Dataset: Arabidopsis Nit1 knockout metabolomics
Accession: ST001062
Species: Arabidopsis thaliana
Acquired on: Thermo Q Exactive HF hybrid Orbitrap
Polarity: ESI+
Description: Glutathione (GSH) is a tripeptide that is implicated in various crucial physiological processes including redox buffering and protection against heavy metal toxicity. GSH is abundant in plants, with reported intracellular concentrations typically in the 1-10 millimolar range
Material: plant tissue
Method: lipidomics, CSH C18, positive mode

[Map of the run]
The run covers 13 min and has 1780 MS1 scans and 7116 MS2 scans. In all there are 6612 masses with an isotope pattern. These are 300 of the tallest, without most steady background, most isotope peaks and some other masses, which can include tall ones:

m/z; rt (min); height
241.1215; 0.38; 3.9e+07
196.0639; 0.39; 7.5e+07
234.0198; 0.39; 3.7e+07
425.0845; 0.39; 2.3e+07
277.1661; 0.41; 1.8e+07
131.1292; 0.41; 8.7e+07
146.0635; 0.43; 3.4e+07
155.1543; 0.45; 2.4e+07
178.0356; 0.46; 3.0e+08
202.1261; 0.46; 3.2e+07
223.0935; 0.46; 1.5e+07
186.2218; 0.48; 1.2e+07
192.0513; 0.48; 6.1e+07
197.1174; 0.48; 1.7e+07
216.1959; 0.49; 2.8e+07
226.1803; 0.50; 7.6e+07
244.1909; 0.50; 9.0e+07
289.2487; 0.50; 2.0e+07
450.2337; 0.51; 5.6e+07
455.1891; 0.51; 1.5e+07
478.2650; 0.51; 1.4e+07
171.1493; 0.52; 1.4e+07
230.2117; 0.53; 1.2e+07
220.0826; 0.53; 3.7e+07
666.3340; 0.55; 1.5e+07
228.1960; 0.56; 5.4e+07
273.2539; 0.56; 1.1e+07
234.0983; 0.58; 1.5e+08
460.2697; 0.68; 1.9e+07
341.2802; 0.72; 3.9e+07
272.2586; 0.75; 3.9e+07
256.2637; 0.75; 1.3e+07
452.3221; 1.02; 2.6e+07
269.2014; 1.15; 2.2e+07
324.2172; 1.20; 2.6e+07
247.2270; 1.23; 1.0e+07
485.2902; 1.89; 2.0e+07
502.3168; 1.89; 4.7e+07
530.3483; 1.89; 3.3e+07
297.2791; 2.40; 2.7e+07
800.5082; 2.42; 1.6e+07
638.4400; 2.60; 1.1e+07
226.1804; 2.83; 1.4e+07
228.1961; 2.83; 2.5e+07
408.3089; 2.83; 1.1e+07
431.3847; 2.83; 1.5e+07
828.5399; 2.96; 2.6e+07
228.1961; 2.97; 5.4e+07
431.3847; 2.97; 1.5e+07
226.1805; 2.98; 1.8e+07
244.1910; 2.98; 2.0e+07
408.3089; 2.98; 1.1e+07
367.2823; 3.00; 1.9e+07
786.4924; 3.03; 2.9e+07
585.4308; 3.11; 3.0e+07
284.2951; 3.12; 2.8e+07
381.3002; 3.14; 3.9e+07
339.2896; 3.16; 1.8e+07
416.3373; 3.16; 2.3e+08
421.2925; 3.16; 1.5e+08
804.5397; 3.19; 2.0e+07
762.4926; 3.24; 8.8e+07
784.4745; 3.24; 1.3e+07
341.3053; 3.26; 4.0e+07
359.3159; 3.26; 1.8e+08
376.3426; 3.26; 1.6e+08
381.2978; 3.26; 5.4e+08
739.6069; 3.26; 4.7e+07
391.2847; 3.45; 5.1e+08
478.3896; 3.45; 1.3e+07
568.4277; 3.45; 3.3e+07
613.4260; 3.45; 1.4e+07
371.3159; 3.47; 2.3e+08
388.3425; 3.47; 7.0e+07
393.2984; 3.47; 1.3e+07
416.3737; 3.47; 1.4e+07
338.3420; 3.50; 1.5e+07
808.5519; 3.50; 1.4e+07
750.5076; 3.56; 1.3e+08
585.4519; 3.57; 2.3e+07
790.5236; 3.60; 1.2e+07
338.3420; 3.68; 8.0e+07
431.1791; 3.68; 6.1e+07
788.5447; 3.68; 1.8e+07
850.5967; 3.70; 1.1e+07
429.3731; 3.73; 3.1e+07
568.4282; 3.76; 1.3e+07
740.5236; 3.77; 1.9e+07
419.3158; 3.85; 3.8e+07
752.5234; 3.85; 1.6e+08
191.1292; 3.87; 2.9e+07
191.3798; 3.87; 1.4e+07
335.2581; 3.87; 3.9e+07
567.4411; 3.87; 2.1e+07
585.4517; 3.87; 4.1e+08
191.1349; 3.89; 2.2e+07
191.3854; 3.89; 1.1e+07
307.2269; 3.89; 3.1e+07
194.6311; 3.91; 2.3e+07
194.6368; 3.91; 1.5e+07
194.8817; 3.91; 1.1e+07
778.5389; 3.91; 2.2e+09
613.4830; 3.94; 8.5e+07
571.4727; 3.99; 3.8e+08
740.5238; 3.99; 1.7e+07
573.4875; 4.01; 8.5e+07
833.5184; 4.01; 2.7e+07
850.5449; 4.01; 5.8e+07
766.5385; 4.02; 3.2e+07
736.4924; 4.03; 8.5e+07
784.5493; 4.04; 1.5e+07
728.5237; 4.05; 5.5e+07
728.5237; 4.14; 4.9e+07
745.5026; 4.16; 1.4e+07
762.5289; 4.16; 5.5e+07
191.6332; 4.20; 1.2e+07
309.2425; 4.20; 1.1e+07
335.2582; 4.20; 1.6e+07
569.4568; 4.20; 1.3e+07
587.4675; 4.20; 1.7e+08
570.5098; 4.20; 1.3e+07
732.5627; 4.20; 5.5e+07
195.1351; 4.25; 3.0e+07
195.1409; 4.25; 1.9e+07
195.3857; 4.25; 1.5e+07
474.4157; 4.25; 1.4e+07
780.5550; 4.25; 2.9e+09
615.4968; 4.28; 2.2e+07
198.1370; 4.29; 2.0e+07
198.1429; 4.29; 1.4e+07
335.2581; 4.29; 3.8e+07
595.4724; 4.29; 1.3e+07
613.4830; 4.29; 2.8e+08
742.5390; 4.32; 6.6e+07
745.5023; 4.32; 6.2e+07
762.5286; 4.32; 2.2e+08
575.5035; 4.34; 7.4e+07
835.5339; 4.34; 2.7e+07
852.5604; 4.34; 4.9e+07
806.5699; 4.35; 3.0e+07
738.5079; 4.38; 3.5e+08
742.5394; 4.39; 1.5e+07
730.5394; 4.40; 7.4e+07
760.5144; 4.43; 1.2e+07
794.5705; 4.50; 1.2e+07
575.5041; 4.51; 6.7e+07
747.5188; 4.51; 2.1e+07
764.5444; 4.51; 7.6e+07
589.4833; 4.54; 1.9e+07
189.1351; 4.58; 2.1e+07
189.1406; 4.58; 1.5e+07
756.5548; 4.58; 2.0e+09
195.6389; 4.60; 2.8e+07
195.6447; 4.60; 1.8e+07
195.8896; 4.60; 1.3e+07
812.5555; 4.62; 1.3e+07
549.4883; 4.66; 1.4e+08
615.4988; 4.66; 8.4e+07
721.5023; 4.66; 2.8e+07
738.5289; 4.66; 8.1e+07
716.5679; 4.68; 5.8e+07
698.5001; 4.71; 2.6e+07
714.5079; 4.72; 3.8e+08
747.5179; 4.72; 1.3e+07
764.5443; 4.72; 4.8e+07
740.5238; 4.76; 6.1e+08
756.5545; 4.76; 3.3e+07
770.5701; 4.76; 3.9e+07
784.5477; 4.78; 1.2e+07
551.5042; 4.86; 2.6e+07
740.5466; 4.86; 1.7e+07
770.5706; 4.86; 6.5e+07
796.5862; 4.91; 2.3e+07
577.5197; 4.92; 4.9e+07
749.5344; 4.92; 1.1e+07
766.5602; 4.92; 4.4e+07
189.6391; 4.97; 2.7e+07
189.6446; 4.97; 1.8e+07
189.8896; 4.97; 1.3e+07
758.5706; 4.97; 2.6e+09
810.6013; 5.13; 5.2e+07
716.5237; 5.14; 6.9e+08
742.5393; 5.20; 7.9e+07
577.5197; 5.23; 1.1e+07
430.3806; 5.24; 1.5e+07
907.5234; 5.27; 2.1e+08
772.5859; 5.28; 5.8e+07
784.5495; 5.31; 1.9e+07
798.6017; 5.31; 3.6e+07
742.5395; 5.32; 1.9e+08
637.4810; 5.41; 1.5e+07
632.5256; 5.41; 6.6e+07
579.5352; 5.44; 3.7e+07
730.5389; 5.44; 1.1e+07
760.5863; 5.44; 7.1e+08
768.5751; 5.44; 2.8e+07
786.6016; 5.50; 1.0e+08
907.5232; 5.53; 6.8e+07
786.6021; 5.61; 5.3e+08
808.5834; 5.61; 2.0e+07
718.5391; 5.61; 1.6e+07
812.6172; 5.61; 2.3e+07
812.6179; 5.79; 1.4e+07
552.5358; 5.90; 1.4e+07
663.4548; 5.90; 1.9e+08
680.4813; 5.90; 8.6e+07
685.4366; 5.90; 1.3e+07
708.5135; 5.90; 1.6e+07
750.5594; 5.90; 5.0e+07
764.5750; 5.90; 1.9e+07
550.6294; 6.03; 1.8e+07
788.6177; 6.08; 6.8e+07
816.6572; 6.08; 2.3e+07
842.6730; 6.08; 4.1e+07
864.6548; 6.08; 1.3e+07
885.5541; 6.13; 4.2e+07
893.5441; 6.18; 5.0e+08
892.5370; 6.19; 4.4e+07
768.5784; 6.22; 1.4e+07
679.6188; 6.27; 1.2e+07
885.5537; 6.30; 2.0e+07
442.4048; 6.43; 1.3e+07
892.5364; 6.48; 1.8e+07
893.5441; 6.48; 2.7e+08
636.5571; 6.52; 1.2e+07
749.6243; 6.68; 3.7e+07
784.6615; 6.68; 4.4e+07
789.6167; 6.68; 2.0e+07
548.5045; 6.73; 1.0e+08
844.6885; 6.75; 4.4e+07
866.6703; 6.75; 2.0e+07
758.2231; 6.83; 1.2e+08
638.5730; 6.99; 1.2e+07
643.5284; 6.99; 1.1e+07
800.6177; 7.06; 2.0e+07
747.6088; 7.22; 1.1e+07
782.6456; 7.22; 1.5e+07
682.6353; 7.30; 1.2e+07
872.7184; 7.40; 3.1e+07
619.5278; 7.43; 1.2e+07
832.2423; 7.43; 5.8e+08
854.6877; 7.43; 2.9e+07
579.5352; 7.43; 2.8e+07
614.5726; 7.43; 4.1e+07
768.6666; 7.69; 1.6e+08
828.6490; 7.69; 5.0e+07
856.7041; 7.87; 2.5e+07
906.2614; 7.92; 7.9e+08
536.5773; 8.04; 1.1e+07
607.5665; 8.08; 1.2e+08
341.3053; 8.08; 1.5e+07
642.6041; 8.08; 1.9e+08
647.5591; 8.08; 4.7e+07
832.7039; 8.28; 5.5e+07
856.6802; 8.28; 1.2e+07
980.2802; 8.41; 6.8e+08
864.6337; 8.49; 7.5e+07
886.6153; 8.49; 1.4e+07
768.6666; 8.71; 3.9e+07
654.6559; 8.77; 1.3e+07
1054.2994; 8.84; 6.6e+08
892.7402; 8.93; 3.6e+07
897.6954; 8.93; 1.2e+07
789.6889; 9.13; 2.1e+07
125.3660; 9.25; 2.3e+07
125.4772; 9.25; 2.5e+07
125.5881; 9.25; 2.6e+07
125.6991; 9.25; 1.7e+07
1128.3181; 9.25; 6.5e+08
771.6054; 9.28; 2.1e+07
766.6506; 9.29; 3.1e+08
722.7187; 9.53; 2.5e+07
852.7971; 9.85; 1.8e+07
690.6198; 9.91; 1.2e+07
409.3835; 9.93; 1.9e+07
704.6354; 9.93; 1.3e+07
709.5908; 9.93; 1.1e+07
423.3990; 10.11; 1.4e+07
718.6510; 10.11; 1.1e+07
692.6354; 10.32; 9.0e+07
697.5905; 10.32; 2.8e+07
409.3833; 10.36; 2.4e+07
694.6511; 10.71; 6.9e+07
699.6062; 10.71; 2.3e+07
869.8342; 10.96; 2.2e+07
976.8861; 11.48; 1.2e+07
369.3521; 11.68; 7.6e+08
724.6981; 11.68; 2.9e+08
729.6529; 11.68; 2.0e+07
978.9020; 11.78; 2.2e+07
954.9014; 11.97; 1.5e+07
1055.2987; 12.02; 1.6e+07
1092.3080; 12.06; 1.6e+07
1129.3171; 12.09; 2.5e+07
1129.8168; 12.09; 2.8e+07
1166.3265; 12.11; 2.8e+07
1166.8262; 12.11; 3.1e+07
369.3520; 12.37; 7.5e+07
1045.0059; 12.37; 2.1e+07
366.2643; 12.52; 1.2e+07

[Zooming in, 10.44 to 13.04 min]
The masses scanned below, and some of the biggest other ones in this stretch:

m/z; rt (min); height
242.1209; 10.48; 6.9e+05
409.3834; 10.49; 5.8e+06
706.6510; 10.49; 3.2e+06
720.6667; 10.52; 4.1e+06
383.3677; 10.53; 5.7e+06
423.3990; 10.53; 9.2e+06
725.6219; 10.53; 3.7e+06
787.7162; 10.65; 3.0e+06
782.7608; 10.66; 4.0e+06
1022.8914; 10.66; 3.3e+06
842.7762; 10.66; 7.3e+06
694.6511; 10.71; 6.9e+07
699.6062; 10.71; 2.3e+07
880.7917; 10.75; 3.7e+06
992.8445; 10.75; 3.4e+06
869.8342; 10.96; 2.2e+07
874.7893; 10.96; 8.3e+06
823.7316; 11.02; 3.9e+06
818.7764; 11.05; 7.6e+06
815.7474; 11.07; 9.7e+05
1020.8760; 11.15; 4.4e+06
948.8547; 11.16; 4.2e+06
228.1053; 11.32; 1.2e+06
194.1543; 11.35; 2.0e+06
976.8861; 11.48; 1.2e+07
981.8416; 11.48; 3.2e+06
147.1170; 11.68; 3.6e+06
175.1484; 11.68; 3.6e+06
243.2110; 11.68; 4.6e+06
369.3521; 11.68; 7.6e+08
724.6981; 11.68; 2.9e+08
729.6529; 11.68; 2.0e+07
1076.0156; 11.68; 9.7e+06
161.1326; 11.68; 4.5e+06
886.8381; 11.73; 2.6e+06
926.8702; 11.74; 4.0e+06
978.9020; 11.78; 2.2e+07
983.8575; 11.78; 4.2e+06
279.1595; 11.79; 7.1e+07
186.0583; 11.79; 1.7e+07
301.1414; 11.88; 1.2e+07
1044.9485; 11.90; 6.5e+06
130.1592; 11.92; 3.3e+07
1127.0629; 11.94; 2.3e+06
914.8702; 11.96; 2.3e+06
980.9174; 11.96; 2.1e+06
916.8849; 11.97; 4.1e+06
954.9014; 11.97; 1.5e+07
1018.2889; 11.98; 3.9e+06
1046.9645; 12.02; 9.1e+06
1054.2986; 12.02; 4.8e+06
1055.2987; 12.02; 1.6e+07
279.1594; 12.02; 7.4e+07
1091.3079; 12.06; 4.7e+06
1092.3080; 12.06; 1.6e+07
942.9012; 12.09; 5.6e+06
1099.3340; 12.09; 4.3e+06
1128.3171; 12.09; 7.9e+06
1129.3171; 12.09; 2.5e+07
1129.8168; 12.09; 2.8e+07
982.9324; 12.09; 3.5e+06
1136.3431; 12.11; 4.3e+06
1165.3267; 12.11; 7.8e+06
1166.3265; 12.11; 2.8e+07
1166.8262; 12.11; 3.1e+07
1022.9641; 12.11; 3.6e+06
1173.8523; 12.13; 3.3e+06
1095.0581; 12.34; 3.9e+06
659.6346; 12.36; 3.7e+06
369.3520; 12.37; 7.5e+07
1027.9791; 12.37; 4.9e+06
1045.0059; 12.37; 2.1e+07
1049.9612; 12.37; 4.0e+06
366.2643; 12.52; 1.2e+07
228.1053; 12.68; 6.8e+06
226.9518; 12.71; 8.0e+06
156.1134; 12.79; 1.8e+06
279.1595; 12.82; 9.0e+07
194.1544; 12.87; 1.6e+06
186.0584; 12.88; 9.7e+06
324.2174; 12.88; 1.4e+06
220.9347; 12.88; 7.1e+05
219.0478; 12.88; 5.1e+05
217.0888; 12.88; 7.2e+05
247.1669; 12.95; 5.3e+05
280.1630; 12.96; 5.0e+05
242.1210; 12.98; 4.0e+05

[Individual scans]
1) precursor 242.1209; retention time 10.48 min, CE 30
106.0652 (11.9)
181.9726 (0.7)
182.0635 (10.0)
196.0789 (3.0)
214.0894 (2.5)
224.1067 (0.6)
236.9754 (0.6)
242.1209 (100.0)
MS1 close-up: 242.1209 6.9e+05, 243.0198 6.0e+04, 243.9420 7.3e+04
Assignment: Ion formula probably C12H20NO2S+. The call may need more than this one scan.
Peaks: 242.1209 = C12H20NO2S+ (precursor); 214.0894 = C10H16NO2S+ (C2H4 lost); 196.0789 = C10H14NOS+ (C2H6O lost); 182.0635 = C9H12NOS+ (C3H8O lost); 106.0652 = C7H8N+

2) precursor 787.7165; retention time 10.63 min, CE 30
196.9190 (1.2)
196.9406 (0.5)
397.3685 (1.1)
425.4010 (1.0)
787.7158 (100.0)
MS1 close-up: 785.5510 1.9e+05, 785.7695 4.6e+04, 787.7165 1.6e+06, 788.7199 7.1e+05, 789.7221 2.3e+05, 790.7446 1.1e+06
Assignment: The ion is C49H96NaO5+. This ion alone may not settle the call.

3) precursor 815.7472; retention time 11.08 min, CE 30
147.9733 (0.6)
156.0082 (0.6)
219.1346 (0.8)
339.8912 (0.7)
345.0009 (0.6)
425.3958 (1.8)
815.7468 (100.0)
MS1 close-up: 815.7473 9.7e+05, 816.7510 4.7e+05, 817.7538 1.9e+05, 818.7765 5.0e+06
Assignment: The ion is C51H100NaO5+. This ion alone may not settle the call.

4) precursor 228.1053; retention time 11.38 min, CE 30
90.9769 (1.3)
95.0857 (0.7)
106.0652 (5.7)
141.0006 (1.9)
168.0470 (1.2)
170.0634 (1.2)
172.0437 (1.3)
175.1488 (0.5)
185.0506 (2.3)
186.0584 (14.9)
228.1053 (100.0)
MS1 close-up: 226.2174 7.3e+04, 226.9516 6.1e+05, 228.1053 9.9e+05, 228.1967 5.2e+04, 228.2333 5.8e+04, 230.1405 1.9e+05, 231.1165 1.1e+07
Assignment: Formula candidates: C11H18NO2S+, score 0.84. If right, neutral C11H17NO2S, [M+H]+. Assuming C11H18NO2S+: fragments: 186.0584 C8H12NO2S+, 172.0437 C7H10NO2S+, 170.0634 C8H12NOS+, 168.0470 C8H10NOS+, 141.0006 C6H5O2S+, 106.0652 C7H8N+, 95.0857 C7H11+. Neutral losses: C3H6 to 186.0584.

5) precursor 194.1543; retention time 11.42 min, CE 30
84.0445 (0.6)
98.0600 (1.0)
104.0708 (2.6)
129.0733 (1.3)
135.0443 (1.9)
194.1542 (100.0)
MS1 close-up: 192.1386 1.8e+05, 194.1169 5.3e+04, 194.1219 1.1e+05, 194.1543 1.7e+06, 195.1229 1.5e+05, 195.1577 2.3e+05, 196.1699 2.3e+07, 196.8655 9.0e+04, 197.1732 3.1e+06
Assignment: Ion formula probably C12H20NO+. The call may need more than this one scan.

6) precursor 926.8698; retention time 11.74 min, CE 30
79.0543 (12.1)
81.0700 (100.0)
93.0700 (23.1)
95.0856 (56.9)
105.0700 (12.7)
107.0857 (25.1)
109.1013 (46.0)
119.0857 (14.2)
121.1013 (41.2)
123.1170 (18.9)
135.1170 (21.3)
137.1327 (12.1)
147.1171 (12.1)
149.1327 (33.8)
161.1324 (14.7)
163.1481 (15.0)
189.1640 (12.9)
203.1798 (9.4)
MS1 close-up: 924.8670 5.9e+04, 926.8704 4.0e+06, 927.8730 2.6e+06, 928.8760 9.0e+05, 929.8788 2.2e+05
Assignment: Fragments with one fitting formula: 163.1481 C12H19+, 161.1324 C12H17+, 149.1327 C11H17+, 147.1171 C11H15+, 137.1327 C10H17+, 135.1170 C10H15+, 123.1170 C9H15+, 121.1013 C9H13+, 119.0857 C9H11+, 109.1013 C8H13+, 107.0857 C8H11+, 105.0700 C8H9+, 95.0856 C7H11+, 93.0700 C7H9+, 81.0700 C6H9+, 79.0543 C6H7+.

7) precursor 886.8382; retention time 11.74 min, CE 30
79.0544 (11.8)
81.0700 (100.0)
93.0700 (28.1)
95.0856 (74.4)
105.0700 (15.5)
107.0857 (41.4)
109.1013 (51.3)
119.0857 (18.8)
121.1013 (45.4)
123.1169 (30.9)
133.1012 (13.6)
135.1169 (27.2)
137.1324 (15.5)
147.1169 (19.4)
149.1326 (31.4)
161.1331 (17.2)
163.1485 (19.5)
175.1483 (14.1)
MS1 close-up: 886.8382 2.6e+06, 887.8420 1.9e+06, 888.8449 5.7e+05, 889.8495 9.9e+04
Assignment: Ion formula probably C61H108NO2+.
Peaks: 175.1483 = C13H19+; 163.1485 = C12H19+; 161.1331 = C12H17+; 149.1326 = C11H17+; 147.1169 = C11H15+; 137.1324 = C10H17+; 135.1169 = C10H15+; 133.1012 = C10H13+; 123.1169 = C9H15+; 121.1013 = C9H13+; 119.0857 = C9H11+; 109.1013 = C8H13+; 107.0857 = C8H11+; 105.0700 = C8H9+; 95.0856 = C7H11+; 93.0700 = C7H9+; 81.0700 = C6H9+; 79.0544 = C6H7+

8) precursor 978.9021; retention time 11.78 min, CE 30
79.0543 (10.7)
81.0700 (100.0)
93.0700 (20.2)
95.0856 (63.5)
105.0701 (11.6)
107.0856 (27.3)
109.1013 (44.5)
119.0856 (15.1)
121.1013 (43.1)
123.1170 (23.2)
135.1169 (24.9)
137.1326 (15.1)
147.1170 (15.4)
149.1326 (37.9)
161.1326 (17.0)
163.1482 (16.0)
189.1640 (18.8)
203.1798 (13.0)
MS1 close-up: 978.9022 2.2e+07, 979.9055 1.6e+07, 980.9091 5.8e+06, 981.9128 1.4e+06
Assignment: Fragments with one fitting formula: 163.1482 C12H19+, 161.1326 C12H17+, 149.1326 C11H17+, 147.1170 C11H15+, 137.1326 C10H17+, 135.1169 C10H15+, 123.1170 C9H15+, 121.1013 C9H13+, 119.0856 C9H11+, 109.1013 C8H13+, 107.0856 C8H11+, 105.0701 C8H9+, 95.0856 C7H11+, 93.0700 C7H9+, 81.0700 C6H9+, 79.0543 C6H7+.

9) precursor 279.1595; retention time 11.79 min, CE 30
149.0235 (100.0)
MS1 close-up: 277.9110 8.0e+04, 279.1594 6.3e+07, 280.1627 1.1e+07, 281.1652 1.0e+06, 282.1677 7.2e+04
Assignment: Tentatively Dibutyl phthalate, CCCCOC(=O)c1ccccc1C(=O)OCCCC or a related isomer (C16H22O4, [M+H]+). Class: Benzene and substituted derivatives.
Possible structures for C16H22O4 [M+H]+ (probability): Dibutyl phthalate, CCCCOC(=O)c1ccccc1C(=O)OCCCC: 0.47; Diisobutyl phthalate, CC(C)COC(=O)c1ccccc1C(=O)OCC(C)C: 0.04; Octyl hydrogen phthalate, CCCCCCCCOC(=O)c1ccccc1C(=O)O: 0.04; other: 0.45
Peaks: 149.0235 = C8H5O3+

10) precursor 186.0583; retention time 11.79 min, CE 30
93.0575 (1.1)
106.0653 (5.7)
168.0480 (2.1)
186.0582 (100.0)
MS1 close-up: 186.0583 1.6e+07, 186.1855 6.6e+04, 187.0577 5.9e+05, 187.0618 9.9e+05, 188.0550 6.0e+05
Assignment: Ion formula probably C8H12NO2S+. The call may need more than this one scan.
Peaks: 186.0582 = C8H12NO2S+ (precursor); 168.0480 = C8H10NOS+ (H2O lost); 106.0653 = C7H8N+ (CH4O2S lost); 93.0575 = C6H7N+•

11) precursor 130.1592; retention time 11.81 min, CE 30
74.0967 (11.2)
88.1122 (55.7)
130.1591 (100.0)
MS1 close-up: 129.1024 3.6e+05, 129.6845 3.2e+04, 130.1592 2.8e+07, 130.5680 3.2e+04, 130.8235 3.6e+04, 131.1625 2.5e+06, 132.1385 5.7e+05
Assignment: The ion is C8H20N+.
Peaks: 130.1591 = C8H20N+ (precursor); 88.1122 = C5H14N+ (C3H6 lost); 74.0967 = C4H12N+ (C4H8 lost)

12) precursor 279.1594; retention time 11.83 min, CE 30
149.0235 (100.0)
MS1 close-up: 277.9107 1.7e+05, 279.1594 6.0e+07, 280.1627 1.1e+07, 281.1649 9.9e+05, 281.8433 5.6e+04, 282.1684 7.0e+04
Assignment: Tentatively Dibutyl phthalate, CCCCOC(=O)c1ccccc1C(=O)OCCCC or a related isomer (C16H22O4, [M+H]+).
Possible structures for C16H22O4 [M+H]+ (probability): Dibutyl phthalate, CCCCOC(=O)c1ccccc1C(=O)OCCCC: 0.48; Diisobutyl phthalate, CC(C)COC(=O)c1ccccc1C(=O)OCC(C)C: 0.07; Octyl hydrogen phthalate, CCCCCCCCOC(=O)c1ccccc1C(=O)O: 0.06; Butyl isobutyl phthalate, CCCCOC(=O)c1ccccc1C(=O)OCC(C)C: 0.03; other: 0.36
Peaks: 149.0235 = C8H5O3+

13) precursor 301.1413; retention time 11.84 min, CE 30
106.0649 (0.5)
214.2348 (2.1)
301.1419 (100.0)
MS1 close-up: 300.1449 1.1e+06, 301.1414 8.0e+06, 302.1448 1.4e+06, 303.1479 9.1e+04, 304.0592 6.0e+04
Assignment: The ion is C16H22NaO4+. This ion alone may not settle the call.

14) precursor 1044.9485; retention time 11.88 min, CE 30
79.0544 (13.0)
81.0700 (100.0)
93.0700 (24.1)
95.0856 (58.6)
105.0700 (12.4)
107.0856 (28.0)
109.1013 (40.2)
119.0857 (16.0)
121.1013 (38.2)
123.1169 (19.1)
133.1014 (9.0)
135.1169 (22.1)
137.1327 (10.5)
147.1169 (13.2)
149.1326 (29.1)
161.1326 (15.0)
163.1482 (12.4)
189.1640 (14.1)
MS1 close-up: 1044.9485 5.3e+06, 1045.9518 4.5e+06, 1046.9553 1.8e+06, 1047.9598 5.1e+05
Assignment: Fragments with one fitting formula: 163.1482 C12H19+, 161.1326 C12H17+, 149.1326 C11H17+, 147.1169 C11H15+, 137.1327 C10H17+, 135.1169 C10H15+, 133.1014 C10H13+, 123.1169 C9H15+, 121.1013 C9H13+, 119.0857 C9H11+, 109.1013 C8H13+, 107.0856 C8H11+, 105.0700 C8H9+, 95.0856 C7H11+, 93.0700 C7H9+, 81.0700 C6H9+, 79.0544 C6H7+.

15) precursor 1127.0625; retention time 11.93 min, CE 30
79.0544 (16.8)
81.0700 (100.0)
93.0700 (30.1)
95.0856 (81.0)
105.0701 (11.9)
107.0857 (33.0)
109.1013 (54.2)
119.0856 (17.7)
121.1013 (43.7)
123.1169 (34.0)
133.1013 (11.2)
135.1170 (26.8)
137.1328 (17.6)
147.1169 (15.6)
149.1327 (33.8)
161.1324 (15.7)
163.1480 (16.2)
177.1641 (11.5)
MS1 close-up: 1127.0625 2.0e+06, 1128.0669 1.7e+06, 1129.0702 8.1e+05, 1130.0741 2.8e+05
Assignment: Ion formula probably C80H136NO+.
Possible structures for C80H132O [M+NH4]+ (probability): Dolichol-16, CC(C)=CCCC(C)=CCCC(C)=CCCC(C)=CCCC(C)=CCCC(C)=CCCC(C)=CCCC(C)=CCCC(C)=CCCC(C)=CCCC(C)=CCCC(C)=CCCC(C)=CCCC(C)=CCCC(C)=CCCC(C)CCO: 0.29; other: 0.71
Peaks: 177.1641 = C13H21+; 163.1480 = C12H19+; 161.1324 = C12H17+; 149.1327 = C11H17+; 147.1169 = C11H15+; 137.1328 = C10H17+; 135.1170 = C10H15+; 133.1013 = C10H13+; 123.1169 = C9H15+; 121.1013 = C9H13+; 119.0856 = C9H11+; 109.1013 = C8H13+; 107.0857 = C8H11+; 105.0701 = C8H9+; 95.0856 = C7H11+; 93.0700 = C7H9+; 81.0700 = C6H9+; 79.0544 = C6H7+

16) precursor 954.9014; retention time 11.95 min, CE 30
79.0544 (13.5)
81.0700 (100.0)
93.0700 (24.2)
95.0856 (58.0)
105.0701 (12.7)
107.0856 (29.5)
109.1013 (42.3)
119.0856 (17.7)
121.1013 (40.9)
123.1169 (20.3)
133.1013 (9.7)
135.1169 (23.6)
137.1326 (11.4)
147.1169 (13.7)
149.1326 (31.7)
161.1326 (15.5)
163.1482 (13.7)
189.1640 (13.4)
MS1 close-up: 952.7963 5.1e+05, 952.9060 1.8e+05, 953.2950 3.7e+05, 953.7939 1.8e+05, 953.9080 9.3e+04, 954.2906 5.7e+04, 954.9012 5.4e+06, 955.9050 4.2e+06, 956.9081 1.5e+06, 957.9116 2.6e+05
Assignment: Fragments with one fitting formula: 163.1482 C12H19+, 161.1326 C12H17+, 149.1326 C11H17+, 147.1169 C11H15+, 137.1326 C10H17+, 135.1169 C10H15+, 133.1013 C10H13+, 123.1169 C9H15+, 121.1013 C9H13+, 119.0856 C9H11+, 109.1013 C8H13+, 107.0856 C8H11+, 105.0701 C8H9+, 95.0856 C7H11+, 93.0700 C7H9+, 81.0700 C6H9+, 79.0544 C6H7+.

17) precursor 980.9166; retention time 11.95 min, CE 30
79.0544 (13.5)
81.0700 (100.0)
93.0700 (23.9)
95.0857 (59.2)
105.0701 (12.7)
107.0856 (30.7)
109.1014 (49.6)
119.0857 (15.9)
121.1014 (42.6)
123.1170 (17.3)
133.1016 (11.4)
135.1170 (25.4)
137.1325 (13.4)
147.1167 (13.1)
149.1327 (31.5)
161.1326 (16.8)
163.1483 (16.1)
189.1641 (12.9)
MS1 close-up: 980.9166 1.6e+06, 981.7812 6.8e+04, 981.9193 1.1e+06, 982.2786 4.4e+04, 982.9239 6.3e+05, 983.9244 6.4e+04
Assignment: Fragments with one fitting formula: 163.1483 C12H19+, 161.1326 C12H17+, 149.1327 C11H17+, 147.1167 C11H15+, 137.1325 C10H17+, 135.1170 C10H15+, 133.1016 C10H13+, 123.1170 C9H15+, 121.1014 C9H13+, 119.0857 C9H11+, 109.1014 C8H13+, 107.0856 C8H11+, 105.0701 C8H9+, 95.0857 C7H11+, 93.0700 C7H9+, 81.0700 C6H9+, 79.0544 C6H7+.

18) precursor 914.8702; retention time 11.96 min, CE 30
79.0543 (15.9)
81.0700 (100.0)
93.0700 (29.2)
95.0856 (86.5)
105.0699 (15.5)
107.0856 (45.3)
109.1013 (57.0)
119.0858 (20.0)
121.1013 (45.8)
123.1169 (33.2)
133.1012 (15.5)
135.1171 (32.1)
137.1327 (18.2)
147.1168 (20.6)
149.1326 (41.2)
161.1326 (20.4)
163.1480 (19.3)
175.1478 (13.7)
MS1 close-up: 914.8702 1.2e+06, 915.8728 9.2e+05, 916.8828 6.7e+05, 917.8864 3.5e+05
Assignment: Fragments with one fitting formula: 163.1480 C12H19+, 161.1326 C12H17+, 149.1326 C11H17+, 147.1168 C11H15+, 137.1327 C10H17+, 135.1171 C10H15+, 133.1012 C10H13+, 123.1169 C9H15+, 121.1013 C9H13+, 119.0858 C9H11+, 109.1013 C8H13+, 107.0856 C8H11+, 105.0699 C8H9+, 95.0856 C7H11+, 93.0700 C7H9+, 81.0700 C6H9+, 79.0543 C6H7+.

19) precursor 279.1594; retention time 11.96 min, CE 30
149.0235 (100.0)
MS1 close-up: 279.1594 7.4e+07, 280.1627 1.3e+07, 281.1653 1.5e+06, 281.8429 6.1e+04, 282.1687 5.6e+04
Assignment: Tentatively Dibutyl phthalate, CCCCOC(=O)c1ccccc1C(=O)OCCCC or a related isomer (C16H22O4, [M+H]+).
Possible structures for C16H22O4 [M+H]+ (probability): Dibutyl phthalate, CCCCOC(=O)c1ccccc1C(=O)OCCCC: 0.47; Diisobutyl phthalate, CC(C)COC(=O)c1ccccc1C(=O)OCC(C)C: 0.06; Octyl hydrogen phthalate, CCCCCCCCOC(=O)c1ccccc1C(=O)O: 0.05; other: 0.42
Peaks: 149.0235 = C8H5O3+

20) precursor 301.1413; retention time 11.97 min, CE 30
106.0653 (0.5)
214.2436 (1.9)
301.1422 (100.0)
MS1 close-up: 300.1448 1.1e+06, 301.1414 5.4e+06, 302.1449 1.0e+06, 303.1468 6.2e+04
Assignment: The ion is C16H22NaO4+. This ion alone may not settle the call.

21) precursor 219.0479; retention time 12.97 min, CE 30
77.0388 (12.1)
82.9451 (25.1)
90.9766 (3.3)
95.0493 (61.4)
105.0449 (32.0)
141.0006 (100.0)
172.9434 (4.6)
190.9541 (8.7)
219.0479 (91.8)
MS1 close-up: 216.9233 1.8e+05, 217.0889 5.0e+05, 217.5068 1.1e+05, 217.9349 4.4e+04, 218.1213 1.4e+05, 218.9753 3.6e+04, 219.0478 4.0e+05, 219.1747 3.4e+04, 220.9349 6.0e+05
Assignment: Likely Diphenylsulfone, O=S(=O)(c1ccccc1)c1ccccc1 (C12H10O2S, [M+H]+). A better scan would help confirm this.
Possible structures for C12H10O2S [M+H]+ (probability): Diphenylsulfone, O=S(=O)(c1ccccc1)c1ccccc1: 0.85; other: 0.15
Peaks: 219.0479 = C12H11O2S+ (precursor); 141.0006 = C6H5O2S+ (*S(=O)(=O)c1ccccc1); 95.0493 = C6H7O+; 77.0388 = C6H5+ phenyl

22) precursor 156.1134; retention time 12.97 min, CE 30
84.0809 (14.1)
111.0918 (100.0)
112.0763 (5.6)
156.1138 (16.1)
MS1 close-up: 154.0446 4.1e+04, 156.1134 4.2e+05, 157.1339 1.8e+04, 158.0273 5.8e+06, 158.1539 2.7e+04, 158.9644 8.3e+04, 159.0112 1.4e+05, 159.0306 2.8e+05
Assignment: C7H14N3O+; most likely C7H13N3O as [M+H]+. No structure assigned. Class: Carboxylic acids and derivatives.
Peaks: 156.1138 = C7H14N3O+ (precursor); 112.0763 = C6H10NO+ (CH4N2 lost); 111.0918 = C6H11N2+ (CH3NO lost); 84.0809 = C5H10N+ (C2H4N2O lost)

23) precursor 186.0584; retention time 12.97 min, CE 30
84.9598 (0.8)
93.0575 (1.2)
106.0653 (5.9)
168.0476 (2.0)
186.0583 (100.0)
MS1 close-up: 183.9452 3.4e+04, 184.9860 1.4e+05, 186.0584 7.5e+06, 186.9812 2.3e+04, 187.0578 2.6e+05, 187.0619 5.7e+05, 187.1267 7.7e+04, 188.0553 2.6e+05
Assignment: Ion formula probably C8H12NO2S+. The call may need more than this one scan.
Peaks: 186.0583 = C8H12NO2S+ (precursor); 168.0476 = C8H10NOS+ (H2O lost); 106.0653 = C7H8N+ (CH4O2S lost); 93.0575 = C6H7N+•

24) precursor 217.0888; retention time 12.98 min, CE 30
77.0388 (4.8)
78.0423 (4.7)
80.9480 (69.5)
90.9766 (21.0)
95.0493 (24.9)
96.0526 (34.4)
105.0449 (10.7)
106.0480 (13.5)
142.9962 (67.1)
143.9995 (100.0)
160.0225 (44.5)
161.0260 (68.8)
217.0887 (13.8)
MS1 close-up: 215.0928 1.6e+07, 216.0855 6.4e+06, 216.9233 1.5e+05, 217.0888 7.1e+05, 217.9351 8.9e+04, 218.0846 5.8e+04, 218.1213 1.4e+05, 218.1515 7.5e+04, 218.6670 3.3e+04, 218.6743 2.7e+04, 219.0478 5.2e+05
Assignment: Neutral losses: C4H8 to 161.0260. Fragments with one fitting formula: 95.0493 C6H7O+.

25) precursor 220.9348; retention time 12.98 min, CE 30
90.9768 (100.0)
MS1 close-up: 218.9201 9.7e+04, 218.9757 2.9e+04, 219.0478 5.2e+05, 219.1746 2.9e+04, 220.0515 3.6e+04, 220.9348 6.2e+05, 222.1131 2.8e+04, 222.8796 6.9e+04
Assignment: Reads as inorganic or metal-containing ion.

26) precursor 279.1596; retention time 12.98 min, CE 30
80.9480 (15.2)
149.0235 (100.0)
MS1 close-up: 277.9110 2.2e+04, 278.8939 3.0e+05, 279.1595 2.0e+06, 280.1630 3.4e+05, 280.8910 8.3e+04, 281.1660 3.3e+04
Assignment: Tentatively Dibutyl phthalate, CCCCOC(=O)c1ccccc1C(=O)OCCCC or a related isomer (C16H22O4, [M+H]+). Class: Benzene and substituted derivatives.
Peaks: 149.0235 = C8H5O3+

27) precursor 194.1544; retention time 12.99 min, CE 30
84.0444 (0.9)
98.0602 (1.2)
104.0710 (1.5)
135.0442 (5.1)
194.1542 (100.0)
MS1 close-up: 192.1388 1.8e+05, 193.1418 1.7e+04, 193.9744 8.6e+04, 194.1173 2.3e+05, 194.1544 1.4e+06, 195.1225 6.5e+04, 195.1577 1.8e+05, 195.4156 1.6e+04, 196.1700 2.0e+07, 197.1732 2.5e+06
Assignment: Ion formula probably C12H20NO+. The call may need more than this one scan.

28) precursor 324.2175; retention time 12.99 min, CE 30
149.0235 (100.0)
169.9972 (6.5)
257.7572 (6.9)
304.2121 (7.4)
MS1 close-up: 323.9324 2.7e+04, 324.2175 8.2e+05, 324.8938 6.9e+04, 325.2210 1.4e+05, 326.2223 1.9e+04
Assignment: C18H30NO4+; most likely C18H26O4 as [M+NH4]+. No structure assigned. A better scan would help confirm this.
Possible structures for C18H26O4 [M+NH4]+ (probability): 1-O-butyl 2-O-hexyl benzene-1,2-dicarboxylate, CCCCCCOC(=O)c1ccccc1C(=O)OCCCC: 0.10; other: 0.90
Peaks: 149.0235 = C8H5O3+

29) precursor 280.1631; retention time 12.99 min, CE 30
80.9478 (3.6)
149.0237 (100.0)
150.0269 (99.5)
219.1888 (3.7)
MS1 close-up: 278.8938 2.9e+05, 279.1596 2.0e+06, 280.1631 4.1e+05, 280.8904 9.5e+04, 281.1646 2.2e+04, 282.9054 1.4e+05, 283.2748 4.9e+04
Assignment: Tentatively Dibutyl phthalate, CCCCOC(=O)c1ccccc1C(=O)OCCCC or a related isomer (C16H22O4, [M+H]+). Class: Benzene and substituted derivatives. The selected precursor is its M+1 isotope peak.

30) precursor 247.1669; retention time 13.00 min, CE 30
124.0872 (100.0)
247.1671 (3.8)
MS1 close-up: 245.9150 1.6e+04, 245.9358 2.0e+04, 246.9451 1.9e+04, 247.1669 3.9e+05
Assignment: Ion formula probably C12H19N6+.
Peaks: 247.1671 = C12H19N6+ (precursor); 124.0872 = C6H10N3+

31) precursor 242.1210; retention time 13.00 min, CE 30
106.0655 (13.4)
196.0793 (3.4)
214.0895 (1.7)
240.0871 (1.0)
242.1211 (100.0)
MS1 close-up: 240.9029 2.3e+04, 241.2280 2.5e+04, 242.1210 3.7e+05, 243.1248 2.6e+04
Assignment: Ion formula probably C12H20NO2S+. The call may need more than this one scan.
Peaks: 242.1211 = C12H20NO2S+ (precursor); 214.0895 = C10H16NO2S+ (C2H4 lost); 196.0793 = C10H14NOS+ (C2H6O lost); 106.0655 = C7H8N+

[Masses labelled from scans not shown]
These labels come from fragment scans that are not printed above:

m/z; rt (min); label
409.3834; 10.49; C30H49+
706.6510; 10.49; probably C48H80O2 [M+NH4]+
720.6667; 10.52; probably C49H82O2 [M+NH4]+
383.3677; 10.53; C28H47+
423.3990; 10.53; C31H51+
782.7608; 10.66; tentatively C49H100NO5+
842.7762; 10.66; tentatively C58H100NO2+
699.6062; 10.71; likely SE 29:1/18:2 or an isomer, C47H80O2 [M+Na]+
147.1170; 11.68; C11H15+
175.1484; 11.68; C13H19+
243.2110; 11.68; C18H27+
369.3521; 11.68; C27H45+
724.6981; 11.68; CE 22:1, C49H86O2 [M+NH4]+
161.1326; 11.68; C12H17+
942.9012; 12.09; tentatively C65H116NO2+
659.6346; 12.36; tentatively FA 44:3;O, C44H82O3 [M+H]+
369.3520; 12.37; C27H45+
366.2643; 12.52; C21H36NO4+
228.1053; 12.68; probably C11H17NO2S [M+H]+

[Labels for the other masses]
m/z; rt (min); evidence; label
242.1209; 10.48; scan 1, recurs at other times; tentatively C12H20NO2S+ (perhaps background, or a peak's tail)
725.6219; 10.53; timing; probably [M+Na]+ of the molecule that gives 720.6667 (C49H82O2)
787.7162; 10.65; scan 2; probably C49H96NaO5+
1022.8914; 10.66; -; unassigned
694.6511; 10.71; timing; probably [M+NH4]+ of the molecule that gives 699.6062 (likely SE 29:1/18:2 or an isomer)
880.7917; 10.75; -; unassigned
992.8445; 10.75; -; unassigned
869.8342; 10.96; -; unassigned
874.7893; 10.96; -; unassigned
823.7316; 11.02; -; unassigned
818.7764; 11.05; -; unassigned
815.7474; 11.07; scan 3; probably C51H100NaO5+
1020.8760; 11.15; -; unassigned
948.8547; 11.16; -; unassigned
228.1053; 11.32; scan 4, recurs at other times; unassigned (perhaps background, or a peak's tail)
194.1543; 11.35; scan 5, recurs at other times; tentatively C12H20NO+ (perhaps background, or a peak's tail)
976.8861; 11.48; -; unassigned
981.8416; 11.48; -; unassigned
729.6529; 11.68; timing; probably [M+Na]+ of the molecule that gives 724.6981 (CE 22:1)
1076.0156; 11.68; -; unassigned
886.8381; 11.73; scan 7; tentatively C61H108NO2+
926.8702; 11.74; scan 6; unassigned
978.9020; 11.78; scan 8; unassigned
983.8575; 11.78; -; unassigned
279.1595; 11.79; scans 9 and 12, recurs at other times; tentatively Dibutyl phthalate or an isomer, C16H22O4 [M+H]+, usually a lab contaminant (perhaps background, or a peak's tail)
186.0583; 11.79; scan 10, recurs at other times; tentatively C8H12NO2S+ (perhaps background, or a peak's tail)
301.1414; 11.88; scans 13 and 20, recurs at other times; probably C16H22NaO4+ (perhaps background, or a peak's tail)
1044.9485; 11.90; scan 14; unassigned
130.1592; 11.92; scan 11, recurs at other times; C8H20N+ (perhaps background, or a peak's tail)
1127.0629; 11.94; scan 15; tentatively C80H136NO+
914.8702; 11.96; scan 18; unassigned
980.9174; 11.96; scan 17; unassigned
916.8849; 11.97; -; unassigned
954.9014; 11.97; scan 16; unassigned
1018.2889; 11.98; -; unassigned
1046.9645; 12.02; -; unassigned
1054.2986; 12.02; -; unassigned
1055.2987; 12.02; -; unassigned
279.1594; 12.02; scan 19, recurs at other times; tentatively Dibutyl phthalate or an isomer, C16H22O4 [M+H]+, usually a lab contaminant (perhaps background, or a peak's tail)
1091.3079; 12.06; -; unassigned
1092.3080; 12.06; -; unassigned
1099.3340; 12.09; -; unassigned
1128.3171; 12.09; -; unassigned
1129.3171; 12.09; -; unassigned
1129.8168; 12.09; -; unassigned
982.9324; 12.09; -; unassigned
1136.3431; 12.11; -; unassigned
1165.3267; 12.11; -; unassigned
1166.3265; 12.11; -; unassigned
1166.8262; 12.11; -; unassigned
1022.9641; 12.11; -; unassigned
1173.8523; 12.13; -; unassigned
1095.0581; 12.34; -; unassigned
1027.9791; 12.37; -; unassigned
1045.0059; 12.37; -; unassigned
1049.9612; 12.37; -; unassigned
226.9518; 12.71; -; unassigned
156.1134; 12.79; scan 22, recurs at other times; probably C7H13N3O [M+H]+ (perhaps background, or a peak's tail)
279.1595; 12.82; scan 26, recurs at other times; tentatively Dibutyl phthalate or an isomer, C16H22O4 [M+H]+, usually a lab contaminant (perhaps background, or a peak's tail)
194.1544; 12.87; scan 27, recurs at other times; tentatively C12H20NO+ (perhaps background, or a peak's tail)
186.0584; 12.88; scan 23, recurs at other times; tentatively C8H12NO2S+ (perhaps background, or a peak's tail)
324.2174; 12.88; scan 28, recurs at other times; probably C18H26O4 [M+NH4]+ (perhaps background, or a peak's tail)
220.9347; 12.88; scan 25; probably an inorganic or metal-containing ion
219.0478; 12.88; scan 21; likely Diphenylsulfone, C12H10O2S [M+H]+, usually a lab contaminant
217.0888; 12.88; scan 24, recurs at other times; unassigned (perhaps background, or a peak's tail)
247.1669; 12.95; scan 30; tentatively C12H19N6+
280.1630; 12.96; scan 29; perhaps an isotope peak of C16H23O4+
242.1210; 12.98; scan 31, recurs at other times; tentatively C12H20NO2S+ (perhaps background, or a peak's tail)

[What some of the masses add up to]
- At 10.52 min, 2 masses probably come from one molecule, C49H82O2: 720.6667 [M+NH4]+ and 725.6219 [M+Na]+.
- At 10.71 min, 2 masses probably come from one molecule, likely SE 29:1/18:2 or an isomer (C47H80O2): 699.6062 [M+Na]+ and 694.6511 [M+NH4]+.
- At 11.68 min, 2 masses probably come from one molecule, CE 22:1 (C49H86O2): 724.6981 [M+NH4]+ and 729.6529 [M+Na]+.